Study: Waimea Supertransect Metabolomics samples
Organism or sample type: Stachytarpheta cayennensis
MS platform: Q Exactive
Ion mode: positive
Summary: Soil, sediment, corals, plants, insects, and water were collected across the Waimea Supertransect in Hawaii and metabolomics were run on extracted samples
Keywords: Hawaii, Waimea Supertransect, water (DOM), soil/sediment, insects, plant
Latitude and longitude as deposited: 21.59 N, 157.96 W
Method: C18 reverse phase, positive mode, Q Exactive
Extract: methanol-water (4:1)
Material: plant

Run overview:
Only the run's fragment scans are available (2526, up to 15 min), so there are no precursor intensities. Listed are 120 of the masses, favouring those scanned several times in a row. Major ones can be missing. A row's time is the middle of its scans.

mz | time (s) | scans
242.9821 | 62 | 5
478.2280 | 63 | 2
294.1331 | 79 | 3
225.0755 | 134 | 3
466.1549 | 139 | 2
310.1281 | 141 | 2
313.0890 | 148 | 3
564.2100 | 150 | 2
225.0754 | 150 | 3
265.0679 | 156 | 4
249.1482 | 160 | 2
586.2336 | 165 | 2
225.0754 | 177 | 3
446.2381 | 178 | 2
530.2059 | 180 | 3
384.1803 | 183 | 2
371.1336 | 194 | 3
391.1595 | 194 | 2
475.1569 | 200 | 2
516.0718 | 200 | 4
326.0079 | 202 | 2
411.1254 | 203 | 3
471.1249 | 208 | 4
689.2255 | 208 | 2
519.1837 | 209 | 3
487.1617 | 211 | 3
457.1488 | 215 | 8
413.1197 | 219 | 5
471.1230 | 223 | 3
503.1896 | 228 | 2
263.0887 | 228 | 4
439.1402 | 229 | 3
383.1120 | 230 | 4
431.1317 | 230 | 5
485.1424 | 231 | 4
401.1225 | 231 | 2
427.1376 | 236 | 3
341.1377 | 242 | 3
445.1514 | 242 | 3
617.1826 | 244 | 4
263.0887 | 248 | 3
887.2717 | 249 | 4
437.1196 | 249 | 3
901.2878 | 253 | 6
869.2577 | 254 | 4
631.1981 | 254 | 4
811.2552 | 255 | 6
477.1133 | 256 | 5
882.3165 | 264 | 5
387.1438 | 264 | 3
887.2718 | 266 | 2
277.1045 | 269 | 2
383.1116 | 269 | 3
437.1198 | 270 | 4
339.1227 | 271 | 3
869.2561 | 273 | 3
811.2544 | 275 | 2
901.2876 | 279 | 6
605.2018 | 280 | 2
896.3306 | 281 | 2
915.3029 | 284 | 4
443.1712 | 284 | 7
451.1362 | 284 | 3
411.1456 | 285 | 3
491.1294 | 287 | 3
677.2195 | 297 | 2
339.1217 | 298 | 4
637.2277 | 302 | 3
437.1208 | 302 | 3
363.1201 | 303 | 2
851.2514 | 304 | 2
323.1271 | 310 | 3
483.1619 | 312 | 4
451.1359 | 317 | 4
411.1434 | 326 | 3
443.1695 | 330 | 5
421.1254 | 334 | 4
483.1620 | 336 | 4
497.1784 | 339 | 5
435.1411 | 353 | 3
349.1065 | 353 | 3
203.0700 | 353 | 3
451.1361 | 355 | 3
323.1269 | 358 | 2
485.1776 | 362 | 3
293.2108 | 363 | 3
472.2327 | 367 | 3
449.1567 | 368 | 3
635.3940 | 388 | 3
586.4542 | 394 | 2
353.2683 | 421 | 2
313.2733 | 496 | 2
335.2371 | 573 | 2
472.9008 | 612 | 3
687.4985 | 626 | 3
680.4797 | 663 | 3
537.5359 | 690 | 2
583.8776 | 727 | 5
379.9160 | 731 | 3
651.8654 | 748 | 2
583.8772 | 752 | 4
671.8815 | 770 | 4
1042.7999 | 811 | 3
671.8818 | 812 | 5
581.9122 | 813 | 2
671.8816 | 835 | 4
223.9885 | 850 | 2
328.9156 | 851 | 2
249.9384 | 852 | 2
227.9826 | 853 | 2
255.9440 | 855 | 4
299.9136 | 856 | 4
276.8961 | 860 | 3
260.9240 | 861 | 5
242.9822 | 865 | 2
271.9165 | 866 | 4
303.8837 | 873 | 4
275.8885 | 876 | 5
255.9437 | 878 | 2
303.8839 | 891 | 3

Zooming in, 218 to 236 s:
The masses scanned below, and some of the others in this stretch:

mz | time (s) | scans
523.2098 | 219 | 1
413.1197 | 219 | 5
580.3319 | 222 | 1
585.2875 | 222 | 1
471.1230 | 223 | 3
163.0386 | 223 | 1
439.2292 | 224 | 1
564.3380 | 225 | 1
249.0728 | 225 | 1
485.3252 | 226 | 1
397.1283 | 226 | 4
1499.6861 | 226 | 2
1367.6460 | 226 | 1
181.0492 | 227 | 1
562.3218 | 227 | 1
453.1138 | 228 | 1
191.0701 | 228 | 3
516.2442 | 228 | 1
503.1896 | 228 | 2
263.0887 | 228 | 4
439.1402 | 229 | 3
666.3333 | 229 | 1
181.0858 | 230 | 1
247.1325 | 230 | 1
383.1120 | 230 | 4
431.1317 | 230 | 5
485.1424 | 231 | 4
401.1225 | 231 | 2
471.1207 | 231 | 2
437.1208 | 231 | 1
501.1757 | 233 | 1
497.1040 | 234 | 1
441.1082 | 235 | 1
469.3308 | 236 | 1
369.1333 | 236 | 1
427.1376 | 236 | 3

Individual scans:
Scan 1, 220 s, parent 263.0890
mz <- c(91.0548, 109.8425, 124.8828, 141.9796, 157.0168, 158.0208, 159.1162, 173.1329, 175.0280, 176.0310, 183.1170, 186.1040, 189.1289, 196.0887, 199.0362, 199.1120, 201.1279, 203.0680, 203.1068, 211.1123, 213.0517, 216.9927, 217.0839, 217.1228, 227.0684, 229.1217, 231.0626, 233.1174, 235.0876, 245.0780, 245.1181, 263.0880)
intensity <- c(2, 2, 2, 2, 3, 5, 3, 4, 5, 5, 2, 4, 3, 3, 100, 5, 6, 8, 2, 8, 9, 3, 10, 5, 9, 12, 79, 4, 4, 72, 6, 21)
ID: Ion formula probably C12H16NaO5+. May be an in-source fragment.
Annotated peaks: 263.0880 = C12H16NaO5+ precursor | 245.0780 = C12H14NaO4+ (H2O lost) | 231.0626 = C11H12NaO4+ (CH4O lost) | 217.0839 = C11H14NaO3+ (CH2O2 lost) | 203.0680 = C10H12NaO3+ (C2H4O2 lost)

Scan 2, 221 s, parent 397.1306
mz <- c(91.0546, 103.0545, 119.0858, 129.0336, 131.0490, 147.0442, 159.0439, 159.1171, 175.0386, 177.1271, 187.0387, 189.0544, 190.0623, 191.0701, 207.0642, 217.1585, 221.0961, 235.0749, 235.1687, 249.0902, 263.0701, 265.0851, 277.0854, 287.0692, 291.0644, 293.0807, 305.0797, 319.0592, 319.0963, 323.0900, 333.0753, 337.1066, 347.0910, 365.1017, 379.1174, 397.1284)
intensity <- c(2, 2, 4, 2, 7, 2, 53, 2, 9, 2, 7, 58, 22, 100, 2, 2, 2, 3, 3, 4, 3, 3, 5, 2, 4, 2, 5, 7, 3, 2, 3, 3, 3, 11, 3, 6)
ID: Ion formula probably C22H21O7+.
Annotated peaks: 397.1284 = C22H21O7+ precursor | 365.1017 = C21H17O6+ (CH4O lost) | 277.0854 = C18H13O3+ | 191.0701 = C11H11O3+ | 190.0623 = C11H10O3+• | 189.0544 = C11H9O3+ | 187.0387 = C11H7O3+ | 175.0386 = C10H7O3+ | 159.0439 = C10H7O2+ | 131.0490 = C9H7O+

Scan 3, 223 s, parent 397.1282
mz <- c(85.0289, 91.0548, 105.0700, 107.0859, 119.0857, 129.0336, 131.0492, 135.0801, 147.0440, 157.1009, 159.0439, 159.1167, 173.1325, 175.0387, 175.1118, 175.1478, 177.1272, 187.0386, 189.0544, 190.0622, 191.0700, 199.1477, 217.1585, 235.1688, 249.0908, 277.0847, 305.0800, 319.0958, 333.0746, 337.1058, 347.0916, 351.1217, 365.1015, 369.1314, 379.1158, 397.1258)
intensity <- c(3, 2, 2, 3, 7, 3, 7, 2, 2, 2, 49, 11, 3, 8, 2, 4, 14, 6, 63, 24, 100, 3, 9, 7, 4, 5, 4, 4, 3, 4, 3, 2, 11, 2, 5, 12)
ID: Ion formula C22H21O7+; adduct and structure open.
Structure candidates for C22H20O7 [M+H]+, most likely first: Preussomerin YT2, COC1CCC23Oc4cccc5c4C(Oc4ccc(O)c1c42)(O3)C(OC)CC5=O (0.13) | COC(=O)C1=COC2OC3C(=Cc4ccc(C)c(OC)c4)C(=O)OC34C=CC1C24 (0.03) | not listed (0.84)
Annotated peaks: 397.1258 = C22H21O7+ precursor | 365.1015 = C21H17O6+ (CH4O lost) | 191.0700 = C11H11O3+ | 190.0622 = C11H10O3+• | 189.0544 = C11H9O3+ | 187.0386 = C11H7O3+ | 175.0387 = C10H7O3+ | 159.1167 = C12H15+ | 159.0439 = C10H7O2+ | 131.0492 = C9H7O+ | 119.0857 = C9H11+

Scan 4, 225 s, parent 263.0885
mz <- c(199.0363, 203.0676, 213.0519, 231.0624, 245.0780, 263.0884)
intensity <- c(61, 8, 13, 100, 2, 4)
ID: Ion formula probably C12H16NaO5+. May be an in-source fragment.
Annotated peaks: 263.0884 = C12H16NaO5+ precursor | 231.0624 = C11H12NaO4+ (CH4O lost) | 203.0676 = C10H12NaO3+ (C2H4O2 lost)

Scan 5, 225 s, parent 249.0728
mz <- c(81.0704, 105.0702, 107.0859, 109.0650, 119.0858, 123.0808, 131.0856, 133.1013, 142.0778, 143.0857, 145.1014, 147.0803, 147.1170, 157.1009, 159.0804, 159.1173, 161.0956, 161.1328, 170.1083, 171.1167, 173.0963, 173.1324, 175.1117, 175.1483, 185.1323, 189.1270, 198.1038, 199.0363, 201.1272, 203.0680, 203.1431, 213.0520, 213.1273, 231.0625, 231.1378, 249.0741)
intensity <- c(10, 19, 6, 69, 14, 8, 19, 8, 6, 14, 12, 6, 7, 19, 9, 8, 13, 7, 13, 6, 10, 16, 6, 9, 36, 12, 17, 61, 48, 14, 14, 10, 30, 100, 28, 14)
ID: [M+Na]+ of C11H14O5; best candidate, uncertain: Genipin, COC(=O)C1=COC(O)C2C(CO)=CCC12.
Structure candidates for C11H14O5 [M+Na]+, most likely first: Genipin, COC(=O)C1=COC(O)C2C(CO)=CCC12 (0.57) | COC(=O)C1=C2CCC(C)=C2C(O)OC1O (0.05) | not listed (0.38)
Annotated peaks: 249.0741 = C11H14NaO5+ precursor | 231.0625 = C11H12NaO4+ (H2O lost) | 203.0680 = C10H12NaO3+ (CH2O2 lost) | 147.0803 = C10H11O+ | 131.0856 = C10H11+ | 123.0808 = C8H11O+ | 119.0858 = C9H11+ | 109.0650 = C7H9O+ | 107.0859 = C8H11+ | 105.0702 = C8H9+ | 81.0704 = C6H9+

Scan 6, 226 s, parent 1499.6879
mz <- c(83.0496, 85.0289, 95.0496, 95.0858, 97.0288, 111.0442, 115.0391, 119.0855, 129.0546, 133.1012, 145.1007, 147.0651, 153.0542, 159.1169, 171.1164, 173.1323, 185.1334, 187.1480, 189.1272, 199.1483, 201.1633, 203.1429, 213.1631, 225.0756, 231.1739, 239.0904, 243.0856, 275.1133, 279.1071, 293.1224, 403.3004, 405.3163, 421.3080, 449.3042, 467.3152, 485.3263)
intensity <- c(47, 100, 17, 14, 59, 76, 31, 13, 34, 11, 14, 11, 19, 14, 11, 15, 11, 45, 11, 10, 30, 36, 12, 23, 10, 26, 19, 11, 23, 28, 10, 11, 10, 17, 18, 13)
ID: Small ions: 173.1323 C13H17+, 159.1169 C12H15+, 147.0651 C6H11O4+, 133.1012 C10H13+, 129.0546 C6H9O3+, 119.0855 C9H11+, 115.0391 C5H7O3+, 111.0442 C6H7O2+, 97.0288 C5H5O2+, 95.0858 C7H11+, 95.0496 C6H7O+, 85.0289 C4H5O2+, 83.0496 C5H7O+.

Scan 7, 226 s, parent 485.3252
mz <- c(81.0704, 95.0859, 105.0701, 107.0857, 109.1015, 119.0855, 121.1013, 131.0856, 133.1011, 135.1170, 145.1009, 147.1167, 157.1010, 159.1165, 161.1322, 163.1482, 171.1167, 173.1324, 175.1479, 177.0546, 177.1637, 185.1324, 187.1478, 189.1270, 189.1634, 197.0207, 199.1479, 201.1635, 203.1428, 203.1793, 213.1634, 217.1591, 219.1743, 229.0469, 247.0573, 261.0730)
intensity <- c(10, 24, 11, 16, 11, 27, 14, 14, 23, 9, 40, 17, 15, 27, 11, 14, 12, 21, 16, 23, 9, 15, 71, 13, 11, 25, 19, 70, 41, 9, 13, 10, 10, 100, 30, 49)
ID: C30H45O5+; most likely C30H44O5 as [M+H]+. No structure assigned. Class: Prenol lipids.
Annotated peaks: 219.1743 = C15H23O+ | 217.1591 = C15H21O+ | 213.1634 = C16H21+ | 203.1793 = C15H23+ | 203.1428 = C14H19O+ | 201.1635 = C15H21+ | 199.1479 = C15H19+ | 189.1634 = C14H21+ | 189.1270 = C13H17O+ | 187.1478 = C14H19+ | 185.1324 = C14H17+ | 177.1637 = C13H21+ | 177.0546 = C10H9O3+ | 175.1479 = C13H19+ | 173.1324 = C13H17+ | 171.1167 = C13H15+ | 163.1482 = C12H19+ | 161.1322 = C12H17+ | 159.1165 = C12H15+ | 157.1010 = C12H13+ | 147.1167 = C11H15+ | 145.1009 = C11H13+ | 135.1170 = C10H15+ | 133.1011 = C10H13+ | 131.0856 = C10H11+ | 121.1013 = C9H13+ | 119.0855 = C9H11+ | 109.1015 = C8H13+ | 107.0857 = C8H11+ | 105.0701 = C8H9+ | 95.0859 = C7H11+ | 81.0704 = C6H9+

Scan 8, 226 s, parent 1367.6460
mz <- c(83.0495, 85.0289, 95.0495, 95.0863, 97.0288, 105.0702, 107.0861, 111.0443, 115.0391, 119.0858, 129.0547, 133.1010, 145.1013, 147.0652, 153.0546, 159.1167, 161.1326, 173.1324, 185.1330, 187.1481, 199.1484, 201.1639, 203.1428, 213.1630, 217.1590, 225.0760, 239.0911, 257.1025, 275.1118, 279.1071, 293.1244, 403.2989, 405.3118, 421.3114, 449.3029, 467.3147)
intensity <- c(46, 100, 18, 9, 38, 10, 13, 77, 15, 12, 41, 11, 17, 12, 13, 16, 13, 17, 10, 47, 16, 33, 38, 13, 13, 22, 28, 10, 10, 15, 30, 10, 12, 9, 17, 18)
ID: Ion formula probably C64H103O31+.
Annotated peaks: 467.3147 = C30H43O4+ | 421.3114 = C29H41O2+ | 403.2989 = C29H39O+ | 279.1071 = C11H19O8+ | 275.1118 = C12H19O7+ | 257.1025 = C12H17O6+ | 239.0911 = C12H15O5+ | 225.0760 = C11H13O5+ | 217.1590 = C15H21O+ | 203.1428 = C14H19O+ | 201.1639 = C15H21+ | 199.1484 = C15H19+ | 187.1481 = C14H19+ | 185.1330 = C14H17+ | 173.1324 = C13H17+ | 161.1326 = C12H17+ | 159.1167 = C12H15+ | 153.0546 = C8H9O3+ | 147.0652 = C6H11O4+ | 145.1013 = C11H13+ | 133.1010 = C10H13+ | 129.0547 = C6H9O3+ | 119.0858 = C9H11+ | 115.0391 = C5H7O3+ | 111.0443 = C6H7O2+ | 107.0861 = C8H11+ | 105.0702 = C8H9+ | 97.0288 = C5H5O2+ | 95.0863 = C7H11+ | 95.0495 = C6H7O+ | 85.0289 = C4H5O2+ | 83.0495 = C5H7O+

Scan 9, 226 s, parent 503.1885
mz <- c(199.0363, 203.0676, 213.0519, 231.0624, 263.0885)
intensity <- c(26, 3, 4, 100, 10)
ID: Ion formula probably C24H32NaO10+.
Annotated peaks: 263.0885 = C12H16NaO5+ | 231.0624 = C11H12NaO4+ | 213.0519 = C11H10NaO3+ | 199.0363 = C10H8NaO3+

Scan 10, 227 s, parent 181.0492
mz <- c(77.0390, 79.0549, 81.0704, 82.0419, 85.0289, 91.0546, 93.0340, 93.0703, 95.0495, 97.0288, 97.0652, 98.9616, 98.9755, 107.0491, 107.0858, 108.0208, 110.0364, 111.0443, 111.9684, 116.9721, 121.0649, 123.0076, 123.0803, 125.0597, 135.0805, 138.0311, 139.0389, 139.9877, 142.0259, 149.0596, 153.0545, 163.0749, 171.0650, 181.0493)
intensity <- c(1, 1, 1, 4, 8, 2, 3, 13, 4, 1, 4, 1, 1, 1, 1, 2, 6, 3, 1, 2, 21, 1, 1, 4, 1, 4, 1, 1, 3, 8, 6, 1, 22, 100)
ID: Ion formula C9H9O4+; adduct and structure open.
Annotated peaks: 181.0493 = C9H9O4+ precursor | 153.0545 = C8H9O3+ (CO lost) | 142.0259 = C6H6O4+• | 139.0389 = C7H7O3+ (C2H2O lost) | 138.0311 = C7H6O3+• | 125.0597 = C7H9O2+ (C2O2 lost) | 111.0443 = C6H7O2+ (C3H2O2 lost) | 110.0364 = C6H6O2+• | 107.0491 = C7H7O+ (C2H2O3 lost) | 97.0652 = C6H9O+ (C3O3 lost) | 95.0495 = C6H7O+ (C3H2O3 lost) | 93.0703 = C7H9+ (C2O4 lost) | 93.0340 = C6H5O+ (C3H4O3 lost) | 91.0546 = C7H7+ (C2H2O4 lost) | 85.0289 = C4H5O2+ (C5H4O2 lost) | 79.0549 = C6H7+

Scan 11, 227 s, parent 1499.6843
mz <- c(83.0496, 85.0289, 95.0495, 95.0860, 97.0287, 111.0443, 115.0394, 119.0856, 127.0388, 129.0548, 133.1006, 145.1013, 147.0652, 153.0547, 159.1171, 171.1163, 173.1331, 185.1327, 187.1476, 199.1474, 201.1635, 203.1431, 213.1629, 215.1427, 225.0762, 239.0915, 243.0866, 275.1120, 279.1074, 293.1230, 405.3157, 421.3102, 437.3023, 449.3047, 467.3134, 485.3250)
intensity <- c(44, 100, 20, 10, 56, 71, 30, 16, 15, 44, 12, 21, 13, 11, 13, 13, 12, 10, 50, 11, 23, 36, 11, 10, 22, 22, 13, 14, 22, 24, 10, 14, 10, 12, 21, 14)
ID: Small ions: 173.1331 C13H17+, 159.1171 C12H15+, 153.0547 C8H9O3+, 147.0652 C6H11O4+, 145.1013 C11H13+, 129.0548 C6H9O3+, 127.0388 C6H7O3+, 119.0856 C9H11+, 115.0394 C5H7O3+, 111.0443 C6H7O2+, 97.0287 C5H5O2+, 95.0860 C7H11+, 95.0495 C6H7O+, 85.0289 C4H5O2+, 83.0496 C5H7O+.

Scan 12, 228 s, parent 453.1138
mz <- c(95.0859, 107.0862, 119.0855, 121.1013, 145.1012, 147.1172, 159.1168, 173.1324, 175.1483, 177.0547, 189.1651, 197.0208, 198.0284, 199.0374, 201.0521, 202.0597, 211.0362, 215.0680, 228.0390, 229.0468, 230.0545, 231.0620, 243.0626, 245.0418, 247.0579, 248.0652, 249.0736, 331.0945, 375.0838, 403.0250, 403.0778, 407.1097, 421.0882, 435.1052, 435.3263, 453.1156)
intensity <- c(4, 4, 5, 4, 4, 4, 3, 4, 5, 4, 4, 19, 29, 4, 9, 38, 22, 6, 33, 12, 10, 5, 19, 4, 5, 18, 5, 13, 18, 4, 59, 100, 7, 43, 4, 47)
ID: Likely metal adduct ion.

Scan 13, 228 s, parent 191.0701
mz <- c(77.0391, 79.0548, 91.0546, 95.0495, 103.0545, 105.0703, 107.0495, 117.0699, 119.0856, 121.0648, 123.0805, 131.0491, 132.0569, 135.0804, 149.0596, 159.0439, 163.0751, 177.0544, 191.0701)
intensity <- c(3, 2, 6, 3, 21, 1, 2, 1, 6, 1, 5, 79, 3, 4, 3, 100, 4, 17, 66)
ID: Ion formula C11H11O3+; adduct and structure open.
Annotated peaks: 191.0701 = C11H11O3+ precursor | 177.0544 = C10H9O3+ (CH2 lost) | 159.0439 = C10H7O2+ (CH4O lost) | 131.0491 = C9H7O+ (C2H4O2 lost) | 119.0856 = C9H11+ (C2O3 lost) | 103.0545 = C8H7+ (C3H4O3 lost) | 91.0546 = C7H7+

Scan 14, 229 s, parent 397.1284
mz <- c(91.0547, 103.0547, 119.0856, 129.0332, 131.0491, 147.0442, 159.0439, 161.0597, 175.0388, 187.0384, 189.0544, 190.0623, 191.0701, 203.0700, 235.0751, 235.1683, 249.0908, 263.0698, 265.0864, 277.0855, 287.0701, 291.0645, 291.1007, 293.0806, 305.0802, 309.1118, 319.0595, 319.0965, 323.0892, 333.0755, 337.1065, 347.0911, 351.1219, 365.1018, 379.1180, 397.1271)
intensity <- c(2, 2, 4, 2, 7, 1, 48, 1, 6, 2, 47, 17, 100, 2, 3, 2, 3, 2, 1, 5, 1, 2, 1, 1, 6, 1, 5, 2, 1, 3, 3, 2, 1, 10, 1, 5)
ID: Ion formula C22H21O7+; adduct and structure open.
Annotated peaks: 397.1271 = C22H21O7+ precursor | 365.1018 = C21H17O6+ (CH4O lost) | 319.0595 = C19H11O5+ | 305.0802 = C19H13O4+ (C3H8O3 lost) | 277.0855 = C18H13O3+ | 191.0701 = C11H11O3+ | 190.0623 = C11H10O3+• | 189.0544 = C11H9O3+ | 175.0388 = C10H7O3+ | 159.0439 = C10H7O2+ | 131.0491 = C9H7O+ | 119.0856 = C9H11+

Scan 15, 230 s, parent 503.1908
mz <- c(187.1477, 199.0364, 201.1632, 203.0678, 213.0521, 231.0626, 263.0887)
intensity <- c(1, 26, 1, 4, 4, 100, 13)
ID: Ion formula probably C24H32NaO10+.
Annotated peaks: 263.0887 = C12H16NaO5+ | 231.0626 = C11H12NaO4+ | 213.0521 = C11H10NaO3+ | 199.0364 = C10H8NaO3+

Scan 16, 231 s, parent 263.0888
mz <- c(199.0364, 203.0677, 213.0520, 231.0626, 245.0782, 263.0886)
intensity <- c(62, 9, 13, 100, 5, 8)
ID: C12H16NaO5+; most likely C12H16O5 as [M+Na]+. No structure assigned. This scan alone may not settle the call.
Annotated peaks: 263.0886 = C12H16NaO5+ precursor | 245.0782 = C12H14NaO4+ (H2O lost) | 231.0626 = C11H12NaO4+ (CH4O lost) | 203.0677 = C10H12NaO3+ (C2H4O2 lost)

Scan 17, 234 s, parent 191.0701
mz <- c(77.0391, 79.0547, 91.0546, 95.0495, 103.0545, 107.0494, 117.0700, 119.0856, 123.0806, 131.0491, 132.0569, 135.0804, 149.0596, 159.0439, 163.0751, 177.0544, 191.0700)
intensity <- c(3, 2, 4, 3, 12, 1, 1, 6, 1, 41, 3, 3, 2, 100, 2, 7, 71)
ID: Ion formula C11H11O3+; adduct and structure open. May be an in-source fragment.
Annotated peaks: 191.0700 = C11H11O3+ precursor | 177.0544 = C10H9O3+ (CH2 lost) | 159.0439 = C10H7O2+ (CH4O lost) | 131.0491 = C9H7O+ (C2H4O2 lost) | 119.0856 = C9H11+ (C2O3 lost) | 103.0545 = C8H7+ (C3H4O3 lost)

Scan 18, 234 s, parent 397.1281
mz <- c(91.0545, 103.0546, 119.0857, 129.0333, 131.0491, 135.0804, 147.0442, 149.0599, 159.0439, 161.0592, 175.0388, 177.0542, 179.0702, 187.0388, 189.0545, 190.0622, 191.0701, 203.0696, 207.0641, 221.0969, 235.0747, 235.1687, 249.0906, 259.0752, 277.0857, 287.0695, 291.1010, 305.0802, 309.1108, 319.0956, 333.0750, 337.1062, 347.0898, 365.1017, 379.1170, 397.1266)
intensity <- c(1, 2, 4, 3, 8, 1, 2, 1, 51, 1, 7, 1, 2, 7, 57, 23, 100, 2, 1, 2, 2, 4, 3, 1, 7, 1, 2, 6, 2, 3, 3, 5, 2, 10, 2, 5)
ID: Ion formula C22H21O7+; adduct and structure open.
Annotated peaks: 397.1266 = C22H21O7+ precursor | 365.1017 = C21H17O6+ (CH4O lost) | 305.0802 = C19H13O4+ (C3H8O3 lost) | 277.0857 = C18H13O3+ | 191.0701 = C11H11O3+ | 190.0622 = C11H10O3+• | 189.0545 = C11H9O3+ | 187.0388 = C11H7O3+ | 175.0388 = C10H7O3+ | 159.0439 = C10H7O2+ | 131.0491 = C9H7O+

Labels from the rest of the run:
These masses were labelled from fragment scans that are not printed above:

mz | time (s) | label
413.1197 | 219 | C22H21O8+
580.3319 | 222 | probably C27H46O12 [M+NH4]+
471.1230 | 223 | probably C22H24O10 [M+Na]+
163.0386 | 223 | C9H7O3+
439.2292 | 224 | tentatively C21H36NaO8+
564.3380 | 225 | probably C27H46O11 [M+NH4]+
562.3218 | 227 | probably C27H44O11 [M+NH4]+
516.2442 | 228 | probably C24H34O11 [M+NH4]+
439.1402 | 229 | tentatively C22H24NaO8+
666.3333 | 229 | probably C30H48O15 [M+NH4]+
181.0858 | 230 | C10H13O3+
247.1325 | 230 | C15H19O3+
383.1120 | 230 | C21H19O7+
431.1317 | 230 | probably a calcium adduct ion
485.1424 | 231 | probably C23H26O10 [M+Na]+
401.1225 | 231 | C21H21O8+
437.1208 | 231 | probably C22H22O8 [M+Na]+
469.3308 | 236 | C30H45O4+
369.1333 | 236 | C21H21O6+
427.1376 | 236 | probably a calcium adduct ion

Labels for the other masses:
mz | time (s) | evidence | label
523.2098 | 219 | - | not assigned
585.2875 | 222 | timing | probably [M+Na]+ of the molecule that gives 580.3319 (C27H46O12)
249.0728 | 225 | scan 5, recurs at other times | tentatively Genipin, C11H14O5 [M+Na]+ (perhaps background, or a peak's tail)
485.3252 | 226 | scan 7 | probably C30H44O5 [M+H]+
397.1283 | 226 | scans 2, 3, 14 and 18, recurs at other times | tentatively C22H21O7+ (perhaps background, or a peak's tail)
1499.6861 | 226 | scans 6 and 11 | not assigned
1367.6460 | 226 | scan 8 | tentatively C64H103O31+
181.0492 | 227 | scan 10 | C9H9O4+
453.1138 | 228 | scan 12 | probably a metal adduct ion
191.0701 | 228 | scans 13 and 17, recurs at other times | C11H11O3+ (perhaps background, or a peak's tail)
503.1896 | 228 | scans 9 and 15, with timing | probably [2M+Na]+ of the molecule that gives 263.0887 (C12H16O5)
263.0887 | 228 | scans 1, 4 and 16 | probably C12H16O5 [M+Na]+
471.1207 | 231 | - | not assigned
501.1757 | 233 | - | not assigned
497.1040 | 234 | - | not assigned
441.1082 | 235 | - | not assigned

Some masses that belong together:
- At 222 s, 2 masses probably come from one molecule, C27H46O12: 580.3319 [M+NH4]+ and 585.2875 [M+Na]+.
- At 228 s, 2 masses probably come from one molecule, C12H16O5: 263.0887 [M+Na]+ and 503.1896 [2M+Na]+.